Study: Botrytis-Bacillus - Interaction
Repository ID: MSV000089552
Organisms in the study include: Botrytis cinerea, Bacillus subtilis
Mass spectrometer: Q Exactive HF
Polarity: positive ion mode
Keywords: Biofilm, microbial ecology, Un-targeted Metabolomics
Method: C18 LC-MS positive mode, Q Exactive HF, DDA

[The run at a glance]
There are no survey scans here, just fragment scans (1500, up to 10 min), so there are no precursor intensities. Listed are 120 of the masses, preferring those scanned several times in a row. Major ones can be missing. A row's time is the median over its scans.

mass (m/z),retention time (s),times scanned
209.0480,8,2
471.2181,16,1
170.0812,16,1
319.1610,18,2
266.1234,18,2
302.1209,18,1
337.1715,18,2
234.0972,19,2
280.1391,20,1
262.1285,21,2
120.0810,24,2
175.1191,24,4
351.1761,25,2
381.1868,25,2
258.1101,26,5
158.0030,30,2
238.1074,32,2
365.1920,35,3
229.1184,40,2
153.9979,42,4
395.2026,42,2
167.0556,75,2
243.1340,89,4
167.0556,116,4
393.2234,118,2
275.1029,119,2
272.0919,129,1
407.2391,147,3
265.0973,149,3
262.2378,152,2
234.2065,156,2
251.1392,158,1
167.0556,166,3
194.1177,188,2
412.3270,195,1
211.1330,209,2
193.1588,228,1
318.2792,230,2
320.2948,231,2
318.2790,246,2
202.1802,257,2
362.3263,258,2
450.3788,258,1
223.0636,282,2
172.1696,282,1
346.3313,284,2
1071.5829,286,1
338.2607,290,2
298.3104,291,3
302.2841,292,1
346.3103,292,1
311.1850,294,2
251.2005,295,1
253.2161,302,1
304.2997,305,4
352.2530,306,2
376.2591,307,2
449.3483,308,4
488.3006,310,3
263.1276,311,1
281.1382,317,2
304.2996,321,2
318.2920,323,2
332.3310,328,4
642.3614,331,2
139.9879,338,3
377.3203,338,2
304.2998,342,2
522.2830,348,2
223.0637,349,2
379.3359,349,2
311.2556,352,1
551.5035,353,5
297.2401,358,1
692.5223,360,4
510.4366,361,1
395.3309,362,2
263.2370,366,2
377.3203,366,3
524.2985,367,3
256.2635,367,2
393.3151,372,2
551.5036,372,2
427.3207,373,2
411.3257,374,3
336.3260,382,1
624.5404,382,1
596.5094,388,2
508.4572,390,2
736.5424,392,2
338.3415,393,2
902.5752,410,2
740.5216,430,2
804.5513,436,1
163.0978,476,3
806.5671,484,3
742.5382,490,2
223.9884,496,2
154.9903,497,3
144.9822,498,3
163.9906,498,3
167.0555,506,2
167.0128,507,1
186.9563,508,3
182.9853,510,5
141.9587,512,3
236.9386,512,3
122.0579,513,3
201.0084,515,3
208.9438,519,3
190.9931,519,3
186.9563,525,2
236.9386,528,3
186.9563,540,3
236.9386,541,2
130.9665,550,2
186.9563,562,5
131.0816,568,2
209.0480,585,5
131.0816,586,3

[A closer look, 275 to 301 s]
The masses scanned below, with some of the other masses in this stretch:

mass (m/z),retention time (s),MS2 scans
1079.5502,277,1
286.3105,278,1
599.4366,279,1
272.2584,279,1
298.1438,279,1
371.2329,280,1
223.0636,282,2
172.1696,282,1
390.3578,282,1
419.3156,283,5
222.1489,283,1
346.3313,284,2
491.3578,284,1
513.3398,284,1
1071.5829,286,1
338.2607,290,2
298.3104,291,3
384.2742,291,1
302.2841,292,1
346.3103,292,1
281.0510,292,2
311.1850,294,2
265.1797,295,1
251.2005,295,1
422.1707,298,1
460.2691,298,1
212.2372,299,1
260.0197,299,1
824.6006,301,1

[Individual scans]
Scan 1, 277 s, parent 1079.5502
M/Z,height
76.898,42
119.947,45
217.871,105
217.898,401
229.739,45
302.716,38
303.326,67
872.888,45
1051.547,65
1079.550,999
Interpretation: Composition C49H76N12NaO14+; not identified further. This ion alone may not settle the call.

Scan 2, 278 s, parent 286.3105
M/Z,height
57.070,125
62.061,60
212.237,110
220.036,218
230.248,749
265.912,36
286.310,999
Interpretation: C18H40NO+; most likely C18H39NO as [M+H]+. No structure assigned.
Assigned peaks: m/z 57.070 C4H9+; m/z 62.061 C2H8NO+; m/z 230.248 C14H32NO+; m/z 286.310 precursor

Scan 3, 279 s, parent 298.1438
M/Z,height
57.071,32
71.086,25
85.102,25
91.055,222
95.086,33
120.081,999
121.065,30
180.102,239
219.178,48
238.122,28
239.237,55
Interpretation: C18H20NO3+; most likely C18H19NO3 as [M+H]+. No structure assigned. Class: Carboxylic acids and derivatives.
Structure candidates for C18H19NO3 [M+H]+, most likely first: 20% methyl 3-phenyl-2-[(2-phenylacetyl)amino]propanoate, COC(=O)C(Cc1ccccc1)NC(=O)Cc1ccccc1 (in silico); 80% other
Assigned peaks: m/z 91.055 C7H7+; m/z 120.081 C8H10N+; m/z 180.102 C10H14NO2+

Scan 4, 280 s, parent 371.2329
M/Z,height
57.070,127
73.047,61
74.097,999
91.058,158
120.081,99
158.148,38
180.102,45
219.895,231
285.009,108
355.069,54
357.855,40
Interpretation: Ion formula probably C22H31N2O3+.
Assigned peaks: m/z 57.070 C4H9+; m/z 74.097 C4H12N+; m/z 120.081 C8H10N+; m/z 180.102 C10H14NO2+

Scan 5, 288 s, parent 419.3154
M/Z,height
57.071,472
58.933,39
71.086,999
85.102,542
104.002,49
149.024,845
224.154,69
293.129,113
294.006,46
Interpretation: Composition C26H43O4+; not identified further. Class: Benzene and substituted derivatives.
Assigned peaks: m/z 57.071 C4H9+; m/z 71.086 C5H11+; m/z 85.102 C6H13+; m/z 149.024 C8H5O3+

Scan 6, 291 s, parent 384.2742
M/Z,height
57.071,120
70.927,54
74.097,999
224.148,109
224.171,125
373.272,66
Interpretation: Ion formula probably C21H38NO5+.
Assigned peaks: m/z 57.071 C4H9+; m/z 74.097 C4H12N+

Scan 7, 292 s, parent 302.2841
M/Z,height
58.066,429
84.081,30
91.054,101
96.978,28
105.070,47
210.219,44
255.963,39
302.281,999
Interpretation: Low-mass fragments fit 105.070 C8H9+, 84.081 C5H10N+. No formula scored well. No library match.

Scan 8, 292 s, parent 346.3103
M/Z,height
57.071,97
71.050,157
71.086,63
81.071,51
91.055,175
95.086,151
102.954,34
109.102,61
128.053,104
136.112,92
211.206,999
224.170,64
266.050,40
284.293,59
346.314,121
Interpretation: C23H40NO+; most likely C23H40NO as [M]+. No structure assigned.
Structure candidates for C23H40NO [M]+, most likely first: 17% CCCCCCCCCCC(=O)CCC[N+](C)(C)Cc1ccccc1 (in silico); 83% other
Assigned peaks: m/z 57.071 C4H9+; m/z 71.050 C4H7O+; m/z 71.086 C5H11+; m/z 81.071 C6H9+; m/z 91.055 C7H7+; m/z 95.086 C7H11+; m/z 109.102 C8H13+; m/z 136.112 C9H14N+; m/z 211.206 C14H27O+; m/z 346.314 precursor

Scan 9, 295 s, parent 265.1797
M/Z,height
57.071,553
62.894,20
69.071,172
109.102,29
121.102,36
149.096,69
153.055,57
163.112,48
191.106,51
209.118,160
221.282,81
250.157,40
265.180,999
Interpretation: C16H25O3+; most likely C16H24O3 as [M+H]+. No structure assigned.
Assigned peaks: m/z 57.071 C4H9+; m/z 69.071 C5H9+; m/z 109.102 C8H13+; m/z 121.102 C9H13+; m/z 149.096 C10H13O+; m/z 153.055 C8H9O3+; m/z 163.112 C11H15O+; m/z 191.106 C12H15O2+; m/z 209.118 C12H17O3+; m/z 265.180 precursor

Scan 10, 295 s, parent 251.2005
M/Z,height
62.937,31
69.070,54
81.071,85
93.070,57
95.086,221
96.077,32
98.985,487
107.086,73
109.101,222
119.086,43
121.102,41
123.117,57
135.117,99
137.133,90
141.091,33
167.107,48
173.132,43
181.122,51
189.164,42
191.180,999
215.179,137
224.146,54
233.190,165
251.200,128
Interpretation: [M+H]+ of C16H26O2; best candidate, uncertain: Sclareolide, CC1(C)CCCC2(C)C1CCC1(C)OC(=O)CC12. Class: Naphthofurans.
Structure candidates for C16H26O2 [M+H]+, most likely first: 65% Sclareolide, CC1(C)CCCC2(C)C1CCC1(C)OC(=O)CC12; 7% CC1CCC2C(C)(C)CCCC23OC(=O)CC13C; 6% CC1CC2C(C)(C)CCCC2(C)C2CC(=O)OC12; 5% CC1CCC2C(C)(C)CCCC23CC(=O)OC13C; 3% CC1CCCC2(C)C1CCC(C)C21CCC(=O)O1; 14% other
Assigned peaks: m/z 69.070 C5H9+; m/z 81.071 C6H9+; m/z 93.070 C7H9+; m/z 95.086 C7H11+; m/z 107.086 C8H11+; m/z 109.101 C8H13+; m/z 119.086 C9H11+; m/z 121.102 C9H13+; m/z 123.117 C9H15+; m/z 135.117 C10H15+; m/z 137.133 C10H17+; m/z 167.107 C10H15O2+; m/z 173.132 C13H17+; m/z 181.122 C11H17O2+; m/z 189.164 C14H21+; m/z 191.180 C14H23+; m/z 215.179 C16H23+; m/z 233.190 C16H25O+; m/z 251.200 precursor

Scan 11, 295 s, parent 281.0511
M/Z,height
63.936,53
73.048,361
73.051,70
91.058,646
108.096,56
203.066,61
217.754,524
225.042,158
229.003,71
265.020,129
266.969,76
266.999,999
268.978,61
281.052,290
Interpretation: Likely siloxane background ion.

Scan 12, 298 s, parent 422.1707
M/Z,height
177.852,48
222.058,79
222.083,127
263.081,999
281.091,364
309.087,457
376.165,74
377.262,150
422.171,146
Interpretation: C23H24N3O5+; most likely C23H23N3O5 as [M+H]+. No structure assigned.

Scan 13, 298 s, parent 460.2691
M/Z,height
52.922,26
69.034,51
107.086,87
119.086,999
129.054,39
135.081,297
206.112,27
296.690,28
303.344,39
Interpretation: Ion formula probably C26H38NO6+. A better scan would help confirm this.
Assigned peaks: m/z 69.034 C4H5O+; m/z 107.086 C8H11+; m/z 119.086 C9H11+; m/z 135.081 C9H11O+

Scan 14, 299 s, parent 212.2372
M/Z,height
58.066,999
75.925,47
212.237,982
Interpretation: Composition C14H30N+; not identified further. A better scan would help confirm this.
Assigned peaks: m/z 58.066 C3H8N+; m/z 212.237 precursor

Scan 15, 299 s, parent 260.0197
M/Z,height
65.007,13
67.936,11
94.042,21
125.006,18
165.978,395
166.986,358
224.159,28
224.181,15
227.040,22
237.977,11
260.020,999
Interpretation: C13H10NOS2+; most likely C13H9NOS2 as [M+H]+. No structure assigned.
Structure candidates for C13H9NOS2 [M+H]+, most likely first: 31% 4-(1,3-benzothiazol-2-ylsulfanyl)phenol, Oc1ccc(Sc2nc3ccccc3s2)cc1; 5% 2-(1,3-benzothiazol-2-ylsulfanyl)phenol, Oc1ccccc1Sc1nc2ccccc2s1; 64% other
Assigned peaks: m/z 125.006 C6H5OS+; m/z 165.978 C7H4NS2+; m/z 166.986 C7H5NS2+•; m/z 260.020 precursor

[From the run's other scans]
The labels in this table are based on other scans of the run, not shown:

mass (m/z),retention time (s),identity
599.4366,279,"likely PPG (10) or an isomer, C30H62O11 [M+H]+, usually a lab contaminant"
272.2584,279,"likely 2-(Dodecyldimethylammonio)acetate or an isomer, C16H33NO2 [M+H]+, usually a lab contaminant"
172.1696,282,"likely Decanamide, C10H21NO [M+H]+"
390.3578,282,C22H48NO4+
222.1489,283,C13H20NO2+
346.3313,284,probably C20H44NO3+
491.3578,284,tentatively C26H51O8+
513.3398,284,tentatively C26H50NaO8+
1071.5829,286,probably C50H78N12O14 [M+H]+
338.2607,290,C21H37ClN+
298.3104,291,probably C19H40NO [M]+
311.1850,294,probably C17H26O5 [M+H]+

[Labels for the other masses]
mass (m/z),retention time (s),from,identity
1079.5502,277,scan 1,probably C49H76N12NaO14+
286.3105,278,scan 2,probably C18H39NO [M+H]+
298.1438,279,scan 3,probably C18H19NO3 [M+H]+
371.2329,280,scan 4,tentatively C22H31N2O3+
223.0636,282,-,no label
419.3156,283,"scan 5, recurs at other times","C26H43O4+ (perhaps background, or a peak's tail)"
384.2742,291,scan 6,tentatively C21H38NO5+
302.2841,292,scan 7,no label
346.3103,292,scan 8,probably C23H40NO [M]+
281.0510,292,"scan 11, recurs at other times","probably a siloxane background ion (perhaps background, or a peak's tail)"
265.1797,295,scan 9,probably C16H24O3 [M+H]+
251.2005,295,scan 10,"tentatively Sclareolide, C16H26O2 [M+H]+"
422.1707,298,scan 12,probably C23H23N3O5 [M+H]+
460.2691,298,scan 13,tentatively C26H38NO6+
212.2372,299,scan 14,probably C14H30N+
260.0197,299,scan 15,probably C13H9NOS2 [M+H]+
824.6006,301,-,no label